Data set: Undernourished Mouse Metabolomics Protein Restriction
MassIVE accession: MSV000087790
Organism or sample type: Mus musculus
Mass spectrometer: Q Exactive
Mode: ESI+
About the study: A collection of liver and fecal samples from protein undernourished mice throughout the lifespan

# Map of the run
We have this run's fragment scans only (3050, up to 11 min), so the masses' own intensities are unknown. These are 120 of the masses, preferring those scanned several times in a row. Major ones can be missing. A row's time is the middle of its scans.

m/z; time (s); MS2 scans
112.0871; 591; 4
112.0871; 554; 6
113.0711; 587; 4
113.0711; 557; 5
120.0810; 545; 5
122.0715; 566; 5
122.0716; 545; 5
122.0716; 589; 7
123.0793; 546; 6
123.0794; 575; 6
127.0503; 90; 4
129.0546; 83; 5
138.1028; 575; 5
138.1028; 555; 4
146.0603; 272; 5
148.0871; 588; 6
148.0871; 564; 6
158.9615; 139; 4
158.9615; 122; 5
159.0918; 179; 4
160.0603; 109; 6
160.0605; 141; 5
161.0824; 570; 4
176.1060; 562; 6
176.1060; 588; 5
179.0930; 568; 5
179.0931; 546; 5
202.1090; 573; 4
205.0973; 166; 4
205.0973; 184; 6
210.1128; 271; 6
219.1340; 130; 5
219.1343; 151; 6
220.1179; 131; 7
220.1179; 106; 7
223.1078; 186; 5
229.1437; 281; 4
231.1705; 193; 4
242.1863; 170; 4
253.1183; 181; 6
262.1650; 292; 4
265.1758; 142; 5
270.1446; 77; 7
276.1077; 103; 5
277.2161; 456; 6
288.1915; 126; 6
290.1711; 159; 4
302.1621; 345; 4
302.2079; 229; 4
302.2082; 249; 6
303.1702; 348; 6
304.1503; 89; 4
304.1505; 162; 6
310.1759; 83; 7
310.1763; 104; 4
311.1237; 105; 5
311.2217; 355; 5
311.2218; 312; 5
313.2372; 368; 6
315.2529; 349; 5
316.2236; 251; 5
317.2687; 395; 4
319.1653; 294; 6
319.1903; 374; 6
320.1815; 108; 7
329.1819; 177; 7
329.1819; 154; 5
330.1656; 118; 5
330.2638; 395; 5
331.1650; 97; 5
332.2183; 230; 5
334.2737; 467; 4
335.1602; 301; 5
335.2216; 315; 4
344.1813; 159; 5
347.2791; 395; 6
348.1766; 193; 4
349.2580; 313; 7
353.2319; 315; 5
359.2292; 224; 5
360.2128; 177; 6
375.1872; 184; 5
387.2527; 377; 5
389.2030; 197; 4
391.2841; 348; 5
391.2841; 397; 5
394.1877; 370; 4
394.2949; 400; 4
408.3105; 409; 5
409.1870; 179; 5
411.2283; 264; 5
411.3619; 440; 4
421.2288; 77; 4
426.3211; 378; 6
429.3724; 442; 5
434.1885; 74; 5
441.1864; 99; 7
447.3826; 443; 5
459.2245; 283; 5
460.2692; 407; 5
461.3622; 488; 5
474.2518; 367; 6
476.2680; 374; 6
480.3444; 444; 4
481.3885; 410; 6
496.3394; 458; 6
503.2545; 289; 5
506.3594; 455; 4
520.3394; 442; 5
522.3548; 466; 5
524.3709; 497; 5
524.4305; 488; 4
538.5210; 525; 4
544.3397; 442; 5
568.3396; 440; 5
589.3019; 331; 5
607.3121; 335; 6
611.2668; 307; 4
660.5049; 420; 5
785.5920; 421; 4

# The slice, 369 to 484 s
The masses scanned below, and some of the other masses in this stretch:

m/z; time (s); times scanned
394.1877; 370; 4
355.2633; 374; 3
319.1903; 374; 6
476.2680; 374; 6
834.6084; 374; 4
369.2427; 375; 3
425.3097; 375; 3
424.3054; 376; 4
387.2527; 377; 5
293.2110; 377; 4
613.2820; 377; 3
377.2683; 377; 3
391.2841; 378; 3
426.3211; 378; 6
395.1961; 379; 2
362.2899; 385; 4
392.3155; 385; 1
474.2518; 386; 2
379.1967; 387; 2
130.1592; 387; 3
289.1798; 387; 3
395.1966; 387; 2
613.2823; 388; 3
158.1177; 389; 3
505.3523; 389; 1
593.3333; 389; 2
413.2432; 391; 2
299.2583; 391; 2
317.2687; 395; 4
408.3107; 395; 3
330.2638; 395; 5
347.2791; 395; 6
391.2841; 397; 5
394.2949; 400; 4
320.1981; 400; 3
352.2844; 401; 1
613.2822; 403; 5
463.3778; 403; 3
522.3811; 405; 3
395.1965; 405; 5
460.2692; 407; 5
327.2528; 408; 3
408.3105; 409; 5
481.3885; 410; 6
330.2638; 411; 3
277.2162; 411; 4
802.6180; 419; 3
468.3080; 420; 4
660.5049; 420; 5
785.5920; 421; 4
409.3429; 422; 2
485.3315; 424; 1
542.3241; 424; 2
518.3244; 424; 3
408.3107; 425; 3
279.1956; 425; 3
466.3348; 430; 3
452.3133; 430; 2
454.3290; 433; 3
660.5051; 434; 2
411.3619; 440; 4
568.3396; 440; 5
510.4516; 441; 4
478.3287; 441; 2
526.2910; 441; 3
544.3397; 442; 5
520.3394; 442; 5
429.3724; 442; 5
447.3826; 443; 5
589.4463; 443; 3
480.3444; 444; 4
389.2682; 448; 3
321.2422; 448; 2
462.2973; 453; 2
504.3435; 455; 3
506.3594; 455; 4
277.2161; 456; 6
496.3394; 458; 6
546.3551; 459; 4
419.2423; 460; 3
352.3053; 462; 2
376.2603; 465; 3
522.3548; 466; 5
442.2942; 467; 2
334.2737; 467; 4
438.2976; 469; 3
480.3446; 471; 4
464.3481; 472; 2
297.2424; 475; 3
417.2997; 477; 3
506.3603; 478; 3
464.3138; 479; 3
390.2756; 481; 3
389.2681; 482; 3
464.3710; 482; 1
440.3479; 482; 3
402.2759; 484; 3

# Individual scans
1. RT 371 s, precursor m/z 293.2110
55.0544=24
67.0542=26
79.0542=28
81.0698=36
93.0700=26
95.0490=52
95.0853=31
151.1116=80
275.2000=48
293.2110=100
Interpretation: The ion is C18H29O3+.
Peak assignments: 293.2110: precursor; 275.2000: C18H27O2+ (H2O lost); 151.1116: C10H15O+; 95.0853: C7H11+; 95.0490: C6H7O+; 93.0700: C7H9+; 81.0698: C6H9+; 79.0542: C6H7+; 67.0542: C5H7+; 55.0544: C4H7+

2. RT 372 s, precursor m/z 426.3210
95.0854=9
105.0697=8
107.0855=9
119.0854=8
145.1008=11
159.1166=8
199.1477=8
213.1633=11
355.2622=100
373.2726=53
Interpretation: Neutral formula C24H40O5 ([M+NH4]+); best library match cholic acid, SMILES CC(CCC(=O)O)C1CCC2C3C(O)CC4CC(O)CCC4(C)C3CC(O)C12C.
Peak assignments: 373.2726: C24H37O3+ (2 H2O + NH3 lost); 355.2622: C24H35O2+; 213.1633: C16H21+; 199.1477: C15H19+; 159.1166: C12H15+; 145.1008: C11H13+; 119.0854: C9H11+; 107.0855: C8H11+; 105.0697: C8H9+; 95.0854: C7H11+

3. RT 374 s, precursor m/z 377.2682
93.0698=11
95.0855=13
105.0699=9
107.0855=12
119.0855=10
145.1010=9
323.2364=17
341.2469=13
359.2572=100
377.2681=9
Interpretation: Level 3: related to the [M+H-H2O]+ ion of Deoxycholic acid, CC(CCC(=O)O)C1CCC2C3CCC4CC(O)CCC4(C)C3CC(O)C12C, with +O -CH2 (+1.9793 Da). That gives C23H37O4+. The formula is firmer than the structure.
Peak assignments: 377.2681: precursor; 359.2572: C23H35O3+ (H2O lost); 341.2469: C23H33O2+ (2 H2O lost); 323.2364: C23H31O+ (3 H2O lost); 145.1010: C11H13+; 119.0855: C9H11+; 107.0855: C8H11+; 105.0699: C8H9+; 95.0855: C7H11+; 93.0698: C7H9+

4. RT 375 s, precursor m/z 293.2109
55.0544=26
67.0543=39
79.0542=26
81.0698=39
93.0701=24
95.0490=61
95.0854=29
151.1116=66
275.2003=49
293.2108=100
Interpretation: The ion is C18H29O3+. Class: Fatty Acyls.
Peak assignments: 293.2108: precursor; 275.2003: C18H27O2+ (H2O lost); 151.1116: C10H15O+; 95.0854: C7H11+; 95.0490: C6H7O+; 93.0701: C7H9+; 81.0698: C6H9+; 79.0542: C6H7+; 67.0543: C5H7+; 55.0544: C4H7+

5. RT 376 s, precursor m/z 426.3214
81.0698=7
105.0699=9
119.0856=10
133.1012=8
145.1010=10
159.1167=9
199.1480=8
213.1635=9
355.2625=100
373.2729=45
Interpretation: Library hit: cholic acid; C24H40O5; [M+NH4]+; CC(CCC(=O)O)C1CCC2C3C(O)CC4CC(O)CCC4(C)C3CC(O)C12C.
Peak assignments: 373.2729: C24H37O3+ (2 H2O + NH3 lost); 355.2625: C24H35O2+; 213.1635: C16H21+; 199.1480: C15H19+; 159.1167: C12H15+; 145.1010: C11H13+; 133.1012: C10H13+; 119.0856: C9H11+; 105.0699: C8H9+; 81.0698: C6H9+

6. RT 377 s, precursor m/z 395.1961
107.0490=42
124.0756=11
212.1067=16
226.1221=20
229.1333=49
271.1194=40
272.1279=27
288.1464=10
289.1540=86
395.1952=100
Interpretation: Ion C23H27N2O4+, likely [M+H]+ of C23H26N2O4; structure open.
Peak assignments: 395.1952: precursor; 289.1540: C16H21N2O3+; 288.1464: C16H20N2O3+•; 272.1279: C16H18NO3+; 271.1194: C16H17NO3+•; 229.1333: C14H17N2O+; 226.1221: C15H16NO+; 212.1067: C14H14NO+; 124.0756: C7H10NO+; 107.0490: C7H7O+

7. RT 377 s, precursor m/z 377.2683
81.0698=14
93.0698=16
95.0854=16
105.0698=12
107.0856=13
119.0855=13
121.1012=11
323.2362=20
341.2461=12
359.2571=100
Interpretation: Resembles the [M+H]+ spectrum of Alfaxalone (CC(=O)C1CCC2C3CCC4CC(O)CCC4(C)C3C(=O)CC12C, m/z 333.2424); the precursor differs by +C2H4O. Ion C23H37O4+, neutral C23H36O4. The scaffold is a hypothesis.
Peak assignments: 359.2571: C23H35O3+ (H2O lost); 341.2461: C23H33O2+ (2 H2O lost); 323.2362: C23H31O+ (3 H2O lost); 121.1012: C9H13+; 119.0855: C9H11+; 107.0856: C8H11+; 105.0698: C8H9+; 95.0854: C7H11+; 93.0698: C7H9+; 81.0698: C6H9+

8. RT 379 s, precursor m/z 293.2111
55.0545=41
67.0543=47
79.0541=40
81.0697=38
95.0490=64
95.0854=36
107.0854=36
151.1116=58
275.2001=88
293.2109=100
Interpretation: The ion is C18H29O3+.
Peak assignments: 293.2109: precursor; 275.2001: C18H27O2+ (H2O lost); 151.1116: C10H15O+; 107.0854: C8H11+; 95.0854: C7H11+; 95.0490: C6H7O+; 81.0697: C6H9+; 79.0541: C6H7+; 67.0543: C5H7+; 55.0545: C4H7+

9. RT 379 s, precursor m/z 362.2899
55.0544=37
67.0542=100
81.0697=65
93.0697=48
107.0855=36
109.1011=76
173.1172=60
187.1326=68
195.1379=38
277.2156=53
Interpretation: Ion C19H40NO5+, likely [M+NH4]+ of C19H36O5; structure open.
Peak assignments: 277.2156: C18H29O2+; 195.1379: C12H19O2+; 187.1326: C10H19O3+; 173.1172: C9H17O3+; 109.1011: C8H13+; 107.0855: C8H11+; 93.0697: C7H9+; 81.0697: C6H9+; 67.0542: C5H7+; 55.0544: C4H7+

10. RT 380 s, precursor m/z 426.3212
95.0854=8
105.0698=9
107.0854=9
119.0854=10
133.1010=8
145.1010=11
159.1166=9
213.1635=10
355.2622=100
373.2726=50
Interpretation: cholic acid, C24H40O5, [M+NH4]+, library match (level 2). SMILES CC(CCC(=O)O)C1CCC2C3C(O)CC4CC(O)CCC4(C)C3CC(O)C12C.
Peak assignments: 373.2726: C24H37O3+ (2 H2O + NH3 lost); 355.2622: C24H35O2+; 213.1635: C16H21+; 159.1166: C12H15+; 145.1010: C11H13+; 133.1010: C10H13+; 119.0854: C9H11+; 107.0854: C8H11+; 105.0698: C8H9+; 95.0854: C7H11+

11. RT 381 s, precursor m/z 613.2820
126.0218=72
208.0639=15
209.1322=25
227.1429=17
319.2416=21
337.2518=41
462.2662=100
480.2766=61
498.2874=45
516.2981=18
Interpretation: Tentatively 3-Sulfocholyltaurine, CC(CCC(=O)NCCS(=O)(=O)O)C1CCC2C3C(O)CC4CC(OS(=O)(=O)O)CCC4(C)C3CC(O)C12C or a related isomer (C26H45NO10S2, [M+NH4]+).
Possible structures for C26H45NO10S2 [M+NH4]+ (probability): 0.26 3-Sulfocholyltaurine, CC(CCC(=O)NCCS(=O)(=O)O)C1CCC2C3C(O)CC4CC(OS(=O)(=O)O)CCC4(C)C3CC(O)C12C; 0.16 CC(CCC(=O)NCCS(=O)(=O)O)C1CCC2C3C(OS(=O)(=O)O)CC4CC(O)CCC4(C)C3CC(O)C12C; 0.58 not listed
Peak assignments: 516.2981: C26H46NO7S+ (H3NO3S lost); 227.1429: C16H19O+; 208.0639: C7H14NO4S+; 126.0218: C2H8NO3S+

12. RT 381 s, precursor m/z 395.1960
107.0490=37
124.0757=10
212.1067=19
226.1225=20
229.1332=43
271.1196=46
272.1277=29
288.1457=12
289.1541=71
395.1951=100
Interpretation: Ion C23H27N2O4+, likely [M+H]+ of C23H26N2O4; structure open.
Peak assignments: 395.1951: precursor; 289.1541: C16H21N2O3+; 288.1457: C16H20N2O3+•; 272.1277: C16H18NO3+; 271.1196: C16H17NO3+•; 229.1332: C14H17N2O+; 226.1225: C15H16NO+; 212.1067: C14H14NO+; 124.0757: C7H10NO+; 107.0490: C7H7O+

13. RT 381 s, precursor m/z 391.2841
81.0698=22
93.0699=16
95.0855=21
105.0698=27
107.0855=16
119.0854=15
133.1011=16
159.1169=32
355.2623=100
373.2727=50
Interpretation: Elutes with scan 2, and the two masses fit one molecule, C24H40O5, as [M+NH4]+ there and [M+H-H2O]+ here. So this ion is probably C24H39O4+.
Possible structures for C24H38O4 [M+H]+ (probability): 0.09 CC(CCC(=O)O)C1CCC2C3CC(=O)C4CC(O)CCC4(C)C3CCC12C; 0.05 3beta,7beta-Dihydroxychol-5-en-24-oic Acid, CC(CCC(=O)O)C1CCC2C3C(O)C=C4CC(O)CCC4(C)C3CCC12C; 0.86 not listed
Peak assignments: 373.2727: C24H37O3+ (H2O lost); 355.2623: C24H35O2+ (2 H2O lost); 159.1169: C12H15+; 133.1011: C10H13+; 119.0854: C9H11+; 107.0855: C8H11+; 105.0698: C8H9+; 95.0855: C7H11+; 93.0699: C7H9+; 81.0698: C6H9+

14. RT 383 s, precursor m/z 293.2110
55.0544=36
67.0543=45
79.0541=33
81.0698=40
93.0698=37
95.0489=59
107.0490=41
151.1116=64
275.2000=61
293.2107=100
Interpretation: The ion is C18H29O3+. Class: Fatty Acyls.
Peak assignments: 293.2107: precursor; 275.2000: C18H27O2+ (H2O lost); 151.1116: C10H15O+; 107.0490: C7H7O+; 95.0489: C6H7O+; 93.0698: C7H9+; 81.0698: C6H9+; 79.0541: C6H7+; 67.0543: C5H7+; 55.0544: C4H7+

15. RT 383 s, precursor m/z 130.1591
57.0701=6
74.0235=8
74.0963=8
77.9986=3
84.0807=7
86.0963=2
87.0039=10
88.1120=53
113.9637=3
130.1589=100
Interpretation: The ion is C8H20N+. Class: Organonitrogen compounds.
Peak assignments: 130.1589: precursor; 88.1120: C5H14N+ (C3H6 lost); 74.0963: C4H12N+ (C4H8 lost); 57.0701: C4H9+ (C4H11N lost)

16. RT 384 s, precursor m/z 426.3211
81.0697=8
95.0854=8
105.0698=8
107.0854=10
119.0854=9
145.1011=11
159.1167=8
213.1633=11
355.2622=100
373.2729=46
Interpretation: [M+NH4]+, C24H40O5, CC(CCC(=O)O)C1CCC2C3C(O)CC4CC(O)CCC4(C)C3CC(O)C12C, cholic acid [level 2].
Peak assignments: 373.2729: C24H37O3+ (2 H2O + NH3 lost); 355.2622: C24H35O2+; 213.1633: C16H21+; 159.1167: C12H15+; 145.1011: C11H13+; 119.0854: C9H11+; 107.0854: C8H11+; 105.0698: C8H9+; 95.0854: C7H11+; 81.0697: C6H9+

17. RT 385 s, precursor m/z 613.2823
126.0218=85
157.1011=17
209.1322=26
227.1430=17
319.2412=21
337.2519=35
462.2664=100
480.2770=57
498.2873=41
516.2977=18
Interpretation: The ion is C26H49N2O10S2+. Class: Steroids and steroid derivatives.
Peak assignments: 516.2977: C26H46NO7S+ (H3NO3S lost); 227.1430: C16H19O+; 157.1011: C12H13+; 126.0218: C2H8NO3S+

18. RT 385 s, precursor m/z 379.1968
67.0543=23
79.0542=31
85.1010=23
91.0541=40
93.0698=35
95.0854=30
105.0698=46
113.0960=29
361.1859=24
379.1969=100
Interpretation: Precursor loses H2O to 361.1859. Tentative formulas, best first: C17H31O9+ 0.82; C18H27N4O5+ 0.11. If right, neutral C17H30O9, [M+H]+. If C17H31O9+: fragment formulas: 361.1859 C17H29O8+, 113.0960 C7H13O+, 105.0698 C8H9+, 95.0854 C7H11+, 93.0698 C7H9+, 91.0541 C7H7+, 85.1010 C6H13+, 79.0542 C6H7+, 67.0543 C5H7+.

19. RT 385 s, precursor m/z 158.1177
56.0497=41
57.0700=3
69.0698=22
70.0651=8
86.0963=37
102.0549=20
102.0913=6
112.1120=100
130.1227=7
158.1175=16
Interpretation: Ion C8H16NO2+, likely [M+H]+ of C8H15NO2; structure open.
Possible structures for C8H15NO2 [M+H]+ (probability): 0.13 2-(ethenylamino)-4-methylpentanoic acid, C=CNC(CC(C)C)C(=O)O; 0.04 2-methyl-4-(2-methylpropyl)-1,3-oxazolidin-5-one, CC(C)CC1NC(C)OC1=O; 0.83 not listed
Peak assignments: 158.1175: precursor; 130.1227: C7H16NO+ (CO lost); 112.1120: C7H14N+ (CH2O2 lost); 102.0913: C5H12NO+ (C3H4O lost); 102.0549: C4H8NO2+ (C4H8 lost); 86.0963: C5H12N+ (C3H4O2 lost); 70.0651: C4H8N+ (C4H8O2 lost); 69.0698: C5H9+ (C3H7NO2 lost); 56.0497: C3H6N+

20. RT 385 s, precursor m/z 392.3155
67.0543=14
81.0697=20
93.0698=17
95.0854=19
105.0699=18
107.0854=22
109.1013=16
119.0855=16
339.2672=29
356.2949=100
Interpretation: The ion is C24H42NO3+. Class: Steroids and steroid derivatives.
Peak assignments: 356.2949: C24H38NO+ (2 H2O lost); 339.2672: C24H35O+ (2 H2O + NH3 lost); 119.0855: C9H11+; 109.1013: C8H13+; 107.0854: C8H11+; 105.0699: C8H9+; 95.0854: C7H11+; 93.0698: C7H9+; 81.0697: C6H9+; 67.0543: C5H7+

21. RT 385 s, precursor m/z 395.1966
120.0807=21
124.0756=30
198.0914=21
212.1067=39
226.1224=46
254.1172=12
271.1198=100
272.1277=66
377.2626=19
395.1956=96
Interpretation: Ion C23H27N2O4+, likely [M+H]+ of C23H26N2O4; structure open. A better scan would help confirm this.
Peak assignments: 395.1956: precursor; 272.1277: C16H18NO3+; 271.1198: C16H17NO3+•; 254.1172: C16H16NO2+; 226.1224: C15H16NO+; 212.1067: C14H14NO+; 198.0914: C13H12NO+; 124.0756: C7H10NO+; 120.0807: C8H10N+

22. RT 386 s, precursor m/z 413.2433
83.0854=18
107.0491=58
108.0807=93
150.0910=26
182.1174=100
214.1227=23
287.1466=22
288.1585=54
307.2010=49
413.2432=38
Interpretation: Ion C24H33N2O4+, likely [M+H]+ of C24H32N2O4; structure open.
Peak assignments: 413.2432: precursor; 307.2010: C17H27N2O3+; 288.1585: C17H22NO3+; 214.1227: C14H16NO+; 182.1174: C10H16NO2+; 150.0910: C9H12NO+; 108.0807: C7H10N+; 107.0491: C7H7O+; 83.0854: C6H11+

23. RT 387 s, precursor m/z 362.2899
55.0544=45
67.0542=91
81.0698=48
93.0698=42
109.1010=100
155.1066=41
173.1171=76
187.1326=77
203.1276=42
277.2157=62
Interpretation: Ion C19H40NO5+, likely [M+NH4]+ of C19H36O5; structure open. Class: Fatty Acyls.
Peak assignments: 277.2157: C18H29O2+; 203.1276: C10H19O4+; 187.1326: C10H19O3+; 173.1171: C9H17O3+; 155.1066: C9H15O2+; 109.1010: C8H13+; 93.0698: C7H9+; 81.0698: C6H9+; 67.0542: C5H7+; 55.0544: C4H7+

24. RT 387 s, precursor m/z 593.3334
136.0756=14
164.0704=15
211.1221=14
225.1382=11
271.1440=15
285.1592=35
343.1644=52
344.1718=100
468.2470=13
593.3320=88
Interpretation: Ion C33H45N4O6+, likely [M+H]+ of C33H44N4O6; structure open. Class: Tetrapyrroles and derivatives.
Possible structures for C33H44N4O6 [M+H]+ (probability): 0.17 CCC1=C(C)C(CC2=NC(=Cc3[nH]c(CC4NC(=O)C(C)C4CC)c(C)c3CCC(=O)O)C(CCC(=O)O)=C2C)NC1=O (in silico); 0.83 not listed
Peak assignments: 593.3320: precursor; 468.2470: C26H34N3O5+; 344.1718: C19H24N2O4+•; 343.1644: C19H23N2O4+; 285.1592: C17H21N2O2+; 271.1440: C16H19N2O2+; 225.1382: C15H17N2+; 211.1221: C14H15N2+; 164.0704: C9H10NO2+; 136.0756: C8H10NO+

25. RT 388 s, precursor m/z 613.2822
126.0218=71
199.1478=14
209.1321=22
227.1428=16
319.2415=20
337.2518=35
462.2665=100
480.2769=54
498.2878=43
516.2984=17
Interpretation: The ion is C26H49N2O10S2+.
Peak assignments: 516.2984: C26H46NO7S+ (H3NO3S lost); 227.1428: C16H19O+; 199.1478: C15H19+; 126.0218: C2H8NO3S+

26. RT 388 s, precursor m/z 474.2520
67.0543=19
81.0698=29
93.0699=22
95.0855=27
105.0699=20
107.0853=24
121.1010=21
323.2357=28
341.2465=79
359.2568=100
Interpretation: Best ion formula, uncertain: C23H40NO7S+.
Possible structures for C23H36O7S [M+NH4]+ (probability): 0.09 CC(CC(=O)O)C1CCC2C3C(O)C=C4CC(OS(=O)(=O)O)CCC4(C)C3CCC12C; 0.05 CC(CC(=O)O)C1CCC2C3C(OS(=O)(=O)O)CC4CC(=O)CCC4(C)C3CCC12C (in silico); 0.04 CC(CC(=O)O)C1CCC2C3CCC4CC(=O)CCC4(C)C3CC(OS(=O)(=O)O)C12C (in silico); 0.82 not listed
Peak assignments: 121.1010: C9H13+; 107.0853: C8H11+; 105.0699: C8H9+; 95.0855: C7H11+; 93.0699: C7H9+; 81.0698: C6H9+; 67.0543: C5H7+

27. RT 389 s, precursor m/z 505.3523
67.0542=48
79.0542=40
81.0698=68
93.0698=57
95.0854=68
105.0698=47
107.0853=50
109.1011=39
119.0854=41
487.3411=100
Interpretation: The ion is C30H49O6+.
Peak assignments: 487.3411: C30H47O5+ (H2O lost); 119.0854: C9H11+; 109.1011: C8H13+; 107.0853: C8H11+; 105.0698: C8H9+; 95.0854: C7H11+; 93.0698: C7H9+; 81.0698: C6H9+; 79.0542: C6H7+; 67.0542: C5H7+

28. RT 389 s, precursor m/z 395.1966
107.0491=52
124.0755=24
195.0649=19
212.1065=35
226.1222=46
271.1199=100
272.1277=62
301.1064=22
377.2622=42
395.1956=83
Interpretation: Ion C23H27N2O4+, likely [M+H]+ of C23H26N2O4; structure open. A better scan would help confirm this.
Peak assignments: 395.1956: precursor; 272.1277: C16H18NO3+; 271.1199: C16H17NO3+•; 226.1222: C15H16NO+; 212.1065: C14H14NO+; 195.0649: C10H11O4+; 124.0755: C7H10NO+; 107.0491: C7H7O+

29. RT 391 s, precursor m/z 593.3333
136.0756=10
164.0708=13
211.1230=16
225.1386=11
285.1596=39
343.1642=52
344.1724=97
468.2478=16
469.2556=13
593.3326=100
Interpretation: Ion C33H45N4O6+, likely [M+H]+ of C33H44N4O6; structure open. Class: Tetrapyrroles and derivatives.
Possible structures for C33H44N4O6 [M+H]+ (probability): 0.17 CCC1=C(C)C(CC2=NC(=Cc3[nH]c(CC4NC(=O)C(C)C4CC)c(C)c3CCC(=O)O)C(CCC(=O)O)=C2C)NC1=O (in silico); 0.83 not listed
Peak assignments: 593.3326: precursor; 469.2556: C26H35N3O5+•; 468.2478: C26H34N3O5+; 344.1724: C19H24N2O4+•; 343.1642: C19H23N2O4+; 285.1596: C17H21N2O2+; 225.1386: C15H17N2+; 211.1230: C14H15N2+; 164.0708: C9H10NO2+; 136.0756: C8H10NO+

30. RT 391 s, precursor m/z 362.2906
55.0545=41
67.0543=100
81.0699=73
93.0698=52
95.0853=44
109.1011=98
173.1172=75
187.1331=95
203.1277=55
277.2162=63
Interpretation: Ion C19H40NO5+, likely [M+NH4]+ of C19H36O5; structure open. Class: Fatty Acyls.
Peak assignments: 277.2162: C18H29O2+; 203.1277: C10H19O4+; 187.1331: C10H19O3+; 173.1172: C9H17O3+; 109.1011: C8H13+; 95.0853: C7H11+; 93.0698: C7H9+; 81.0699: C6H9+; 67.0543: C5H7+; 55.0545: C4H7+

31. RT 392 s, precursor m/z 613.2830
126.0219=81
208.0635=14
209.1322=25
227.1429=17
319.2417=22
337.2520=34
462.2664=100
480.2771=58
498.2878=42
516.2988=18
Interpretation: The ion is C26H49N2O10S2+. Class: Steroids and steroid derivatives.
Peak assignments: 516.2988: C26H46NO7S+ (H3NO3S lost); 227.1429: C16H19O+; 208.0635: C7H14NO4S+; 126.0219: C2H8NO3S+

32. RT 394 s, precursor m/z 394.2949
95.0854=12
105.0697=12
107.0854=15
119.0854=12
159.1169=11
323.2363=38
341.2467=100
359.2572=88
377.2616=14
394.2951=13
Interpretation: Ion C23H40NO4+, likely [M+NH4]+ of C23H36O4; structure open. Class: Steroids and steroid derivatives.
Possible structures for C23H36O4 [M+NH4]+ (probability): 0.10 Nor-3k, 7a-COOH, CC(CC(=O)O)C1CCC2C3C(O)CC4CC(=O)CCC4(C)C3CCC12C; 0.08 CC(CC(=O)O)C1CCC2C3CC(O)C4CC(=O)CCC4(C)C3CCC12C; 0.82 not listed
Peak assignments: 394.2951: precursor; 359.2572: C23H35O3+ (H2O + NH3 lost); 341.2467: C23H33O2+ (2 H2O + NH3 lost); 323.2363: C23H31O+; 159.1169: C12H15+; 119.0854: C9H11+; 107.0854: C8H11+; 105.0697: C8H9+; 95.0854: C7H11+

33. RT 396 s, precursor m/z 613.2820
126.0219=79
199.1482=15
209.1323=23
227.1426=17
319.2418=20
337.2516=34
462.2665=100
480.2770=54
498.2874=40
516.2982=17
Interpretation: The ion is C26H49N2O10S2+.
Peak assignments: 516.2982: C26H46NO7S+ (H3NO3S lost); 227.1426: C16H19O+; 199.1482: C15H19+; 126.0219: C2H8NO3S+

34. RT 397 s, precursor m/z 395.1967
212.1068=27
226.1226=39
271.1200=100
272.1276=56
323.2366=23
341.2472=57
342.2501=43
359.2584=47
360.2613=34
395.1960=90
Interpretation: Ion C23H27N2O4+, likely [M+H]+ of C23H26N2O4; structure open. A better scan would help confirm this.
Peak assignments: 395.1960: precursor; 272.1276: C16H18NO3+; 271.1200: C16H17NO3+•; 226.1226: C15H16NO+; 212.1068: C14H14NO+

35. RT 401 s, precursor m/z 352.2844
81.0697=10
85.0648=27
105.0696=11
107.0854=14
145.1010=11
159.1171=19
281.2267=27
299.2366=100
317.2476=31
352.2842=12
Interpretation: Ion C21H38NO3+, likely [M+NH4]+ of C21H34O3; structure open. Class: Steroids and steroid derivatives.
Possible structures for C21H34O3 [M+NH4]+ (probability): 0.14 5alpha-pregnan-3alpha,11beta-diol-20-one, CC(=O)C1CCC2C3CCC4CC(O)CCC4(C)C3C(O)CC12C; 0.10 CC(=O)C1CCC2C3CC(O)C4CC(O)CCC4(C)C3CCC12C; 0.04 3alpha,12alpha-Dihydroxy-5beta-pregnan-20-one, CC(=O)C1CCC2C3CCC4CC(O)CCC4(C)C3CC(O)C12C; 0.04 CC(=O)C1(O)CCC2C3CCC4CC(O)CCC4(C)C3CCC21C; 0.68 not listed
Peak assignments: 352.2842: precursor; 317.2476: C21H33O2+ (H2O + NH3 lost); 299.2366: C21H31O+ (2 H2O + NH3 lost); 281.2267: C21H29+; 159.1171: C12H15+; 145.1010: C11H13+; 107.0854: C8H11+; 105.0696: C8H9+; 85.0648: C5H9O+; 81.0697: C6H9+

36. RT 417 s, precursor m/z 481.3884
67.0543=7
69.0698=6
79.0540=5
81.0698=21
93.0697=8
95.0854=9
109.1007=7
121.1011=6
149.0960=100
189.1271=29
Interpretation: Best ion formula, uncertain: C29H53O5+.
Peak assignments: 189.1271: C13H17O+; 149.0960: C10H13O+; 121.1011: C9H13+; 109.1007: C8H13+; 95.0854: C7H11+; 93.0697: C7H9+; 81.0698: C6H9+; 79.0540: C6H7+; 69.0698: C5H9+; 67.0543: C5H7+

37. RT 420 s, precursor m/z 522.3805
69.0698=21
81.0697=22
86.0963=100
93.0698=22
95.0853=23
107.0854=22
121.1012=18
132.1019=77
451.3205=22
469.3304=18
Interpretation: Small ions: 132.1019 C6H14NO2+, 121.1012 C9H13+, 107.0854 C8H11+, 95.0853 C7H11+, 93.0698 C7H9+, 86.0963 C5H12N+, 81.0697 C6H9+, 69.0698 C5H9+. Often a marker: 86.0963 (leucine or isoleucine immonium); isomers are possible. Tentative formulas, best first: C30H52NO6+ 0.43.

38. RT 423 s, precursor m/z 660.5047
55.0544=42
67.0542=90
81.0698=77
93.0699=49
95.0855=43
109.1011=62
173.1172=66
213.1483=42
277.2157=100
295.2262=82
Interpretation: Tentative formulas, best first: C36H70NO9+ 0.76. If C36H70NO9+: peaks explained: 295.2262 C18H31O3+, 277.2157 C18H29O2+, 213.1483 C12H21O3+, 173.1172 C9H17O3+, 109.1011 C8H13+, 95.0855 C7H11+, 93.0699 C7H9+, 81.0698 C6H9+, 67.0542 C5H7+, 55.0544 C4H7+.

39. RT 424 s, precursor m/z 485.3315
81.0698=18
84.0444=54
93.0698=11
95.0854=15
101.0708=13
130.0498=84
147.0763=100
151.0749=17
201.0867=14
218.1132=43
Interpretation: Ion C24H45N4O6+, likely [M+H]+ of C24H44N4O6; structure open.
Possible structures for C24H44N4O6 [M+H]+ (probability): 0.46 CCCCCCCCCCCCCC(=O)NCC(=O)NC(C)C(=O)NC(CCC(N)=O)C(=O)O; 0.54 not listed
Peak assignments: 218.1132: C8H16N3O4+; 201.0867: C8H13N2O4+; 151.0749: C9H11O2+; 147.0763: C5H11N2O3+; 130.0498: C5H8NO3+; 101.0708: C4H9N2O+; 95.0854: C7H11+; 93.0698: C7H9+; 84.0444: C4H6NO+; 81.0698: C6H9+

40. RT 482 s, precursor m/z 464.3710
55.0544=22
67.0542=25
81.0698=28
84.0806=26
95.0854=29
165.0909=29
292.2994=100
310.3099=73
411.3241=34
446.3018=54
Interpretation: Small ions: 95.0854 C7H11+, 84.0806 C5H10N+, 81.0698 C6H9+, 67.0542 C5H7+, 55.0544 C4H7+. Often a marker: 84.0806 (lysine or pipecolate immonium); isomers are possible.

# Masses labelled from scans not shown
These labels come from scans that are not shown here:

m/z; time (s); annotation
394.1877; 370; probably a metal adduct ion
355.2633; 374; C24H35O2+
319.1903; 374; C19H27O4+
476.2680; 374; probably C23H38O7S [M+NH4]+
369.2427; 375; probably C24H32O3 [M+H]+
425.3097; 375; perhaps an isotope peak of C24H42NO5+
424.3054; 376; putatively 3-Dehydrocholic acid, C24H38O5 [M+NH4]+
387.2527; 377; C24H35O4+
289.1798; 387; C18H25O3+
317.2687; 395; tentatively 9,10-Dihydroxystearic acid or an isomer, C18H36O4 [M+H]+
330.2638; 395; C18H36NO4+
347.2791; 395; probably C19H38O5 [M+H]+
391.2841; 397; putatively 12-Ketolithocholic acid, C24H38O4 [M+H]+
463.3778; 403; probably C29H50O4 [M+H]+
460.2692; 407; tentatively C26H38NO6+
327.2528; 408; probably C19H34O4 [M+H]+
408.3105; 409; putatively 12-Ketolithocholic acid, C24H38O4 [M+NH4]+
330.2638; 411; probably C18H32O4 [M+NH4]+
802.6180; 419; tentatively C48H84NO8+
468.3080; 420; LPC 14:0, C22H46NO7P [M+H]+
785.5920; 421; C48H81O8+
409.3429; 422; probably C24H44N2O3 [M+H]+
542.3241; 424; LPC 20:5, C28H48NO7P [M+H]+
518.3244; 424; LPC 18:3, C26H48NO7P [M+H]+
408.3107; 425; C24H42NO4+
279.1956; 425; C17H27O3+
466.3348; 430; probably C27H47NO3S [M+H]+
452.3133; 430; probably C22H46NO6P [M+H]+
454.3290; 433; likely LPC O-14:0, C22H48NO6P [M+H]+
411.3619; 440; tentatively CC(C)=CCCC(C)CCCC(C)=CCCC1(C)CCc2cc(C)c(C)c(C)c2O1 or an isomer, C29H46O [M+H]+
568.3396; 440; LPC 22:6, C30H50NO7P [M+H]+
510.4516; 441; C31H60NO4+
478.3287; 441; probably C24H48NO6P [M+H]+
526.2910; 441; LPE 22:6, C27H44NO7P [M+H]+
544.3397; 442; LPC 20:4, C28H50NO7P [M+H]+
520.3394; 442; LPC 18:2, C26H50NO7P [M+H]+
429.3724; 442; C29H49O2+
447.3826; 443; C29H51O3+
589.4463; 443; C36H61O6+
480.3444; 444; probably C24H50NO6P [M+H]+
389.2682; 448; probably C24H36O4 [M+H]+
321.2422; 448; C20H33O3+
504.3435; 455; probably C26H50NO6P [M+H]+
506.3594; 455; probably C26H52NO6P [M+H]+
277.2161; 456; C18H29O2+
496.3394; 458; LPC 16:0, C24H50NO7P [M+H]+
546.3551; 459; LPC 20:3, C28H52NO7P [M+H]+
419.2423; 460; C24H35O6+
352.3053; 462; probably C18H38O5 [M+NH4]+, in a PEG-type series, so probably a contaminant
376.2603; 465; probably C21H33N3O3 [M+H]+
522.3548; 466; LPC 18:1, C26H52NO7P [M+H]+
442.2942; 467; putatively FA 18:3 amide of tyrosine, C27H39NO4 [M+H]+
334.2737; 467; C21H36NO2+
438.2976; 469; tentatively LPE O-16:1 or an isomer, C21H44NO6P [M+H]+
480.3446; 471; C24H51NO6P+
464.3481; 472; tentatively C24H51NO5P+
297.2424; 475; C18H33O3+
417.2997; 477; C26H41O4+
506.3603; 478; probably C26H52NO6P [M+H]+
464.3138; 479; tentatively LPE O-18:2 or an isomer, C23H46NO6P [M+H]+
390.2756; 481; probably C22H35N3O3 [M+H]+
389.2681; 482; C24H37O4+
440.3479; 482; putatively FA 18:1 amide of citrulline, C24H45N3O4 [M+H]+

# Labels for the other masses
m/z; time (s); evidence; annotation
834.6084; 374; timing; probably [2M+NH4]+ of the molecule that gives 426.3211 (putatively cholic acid)
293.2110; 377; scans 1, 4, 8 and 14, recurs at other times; C18H29O3+ (perhaps background, or a peak's tail)
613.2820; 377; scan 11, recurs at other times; tentatively 3-Sulfocholyltaurine or an isomer, C26H45NO10S2 [M+NH4]+ (perhaps background, or a peak's tail)
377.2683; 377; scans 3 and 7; probably C23H36O4 [M+H]+
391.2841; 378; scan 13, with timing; probably [M+H-H2O]+ of the molecule that gives 426.3211 (putatively cholic acid)
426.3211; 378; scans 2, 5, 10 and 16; putatively cholic acid, C24H40O5 [M+NH4]+
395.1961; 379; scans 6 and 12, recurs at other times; probably C23H26N2O4 [M+H]+ (perhaps background, or a peak's tail)
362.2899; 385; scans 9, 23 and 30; probably C19H36O5 [M+NH4]+
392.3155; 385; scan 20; C24H42NO3+
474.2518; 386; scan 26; tentatively C23H40NO7S+
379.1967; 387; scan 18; unlabelled
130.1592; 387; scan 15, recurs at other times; C8H20N+ (perhaps background, or a peak's tail)
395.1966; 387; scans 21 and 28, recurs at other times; probably C23H26N2O4 [M+H]+ (perhaps background, or a peak's tail)
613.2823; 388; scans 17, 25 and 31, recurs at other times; C26H49N2O10S2+ (perhaps background, or a peak's tail)
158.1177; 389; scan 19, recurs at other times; probably C8H15NO2 [M+H]+ (perhaps background, or a peak's tail)
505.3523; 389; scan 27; C30H49O6+
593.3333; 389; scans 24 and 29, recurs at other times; probably C33H44N4O6 [M+H]+ (perhaps background, or a peak's tail)
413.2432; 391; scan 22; probably C24H32N2O4 [M+H]+
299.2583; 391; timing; probably [M+H-H2O]+ of the molecule that gives 317.2687 (tentatively 9,10-Dihydroxystearic acid or an isomer)
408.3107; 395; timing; probably [M+NH4]+ of the molecule that gives 391.2841 (putatively 12-Ketolithocholic acid)
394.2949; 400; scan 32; probably C23H36O4 [M+NH4]+
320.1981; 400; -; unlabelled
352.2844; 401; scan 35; probably C21H34O3 [M+NH4]+
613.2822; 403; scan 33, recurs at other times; C26H49N2O10S2+ (perhaps background, or a peak's tail)
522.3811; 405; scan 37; unlabelled
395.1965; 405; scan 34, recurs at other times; probably C23H26N2O4 [M+H]+ (perhaps background, or a peak's tail)
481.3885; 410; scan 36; tentatively C29H53O5+
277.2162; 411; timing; probably [M+H-2H2O]+ of the molecule that gives 330.2638 (C18H32O4)
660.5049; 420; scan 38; unlabelled
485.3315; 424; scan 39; probably C24H44N4O6 [M+H]+
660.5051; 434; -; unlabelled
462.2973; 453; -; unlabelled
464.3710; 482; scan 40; unlabelled
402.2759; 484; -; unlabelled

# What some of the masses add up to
- At 378 s, 3 masses probably come from one molecule, putatively cholic acid (C24H40O5): 426.3211 [M+NH4]+, 391.2841 [M+H-H2O]+ and 834.6084 [2M+NH4]+.
- At 395 s, 2 masses probably come from one molecule, tentatively 9,10-Dihydroxystearic acid or an isomer (C18H36O4): 317.2687 [M+H]+ and 299.2583 [M+H-H2O]+.
- At 397 s, 2 masses probably come from one molecule, putatively 12-Ketolithocholic acid (C24H38O4): 391.2841 [M+H]+ and 408.3107 [M+NH4]+.
- At 411 s, 2 masses probably come from one molecule, C18H32O4: 330.2638 [M+NH4]+ and 277.2162 [M+H-2H2O]+.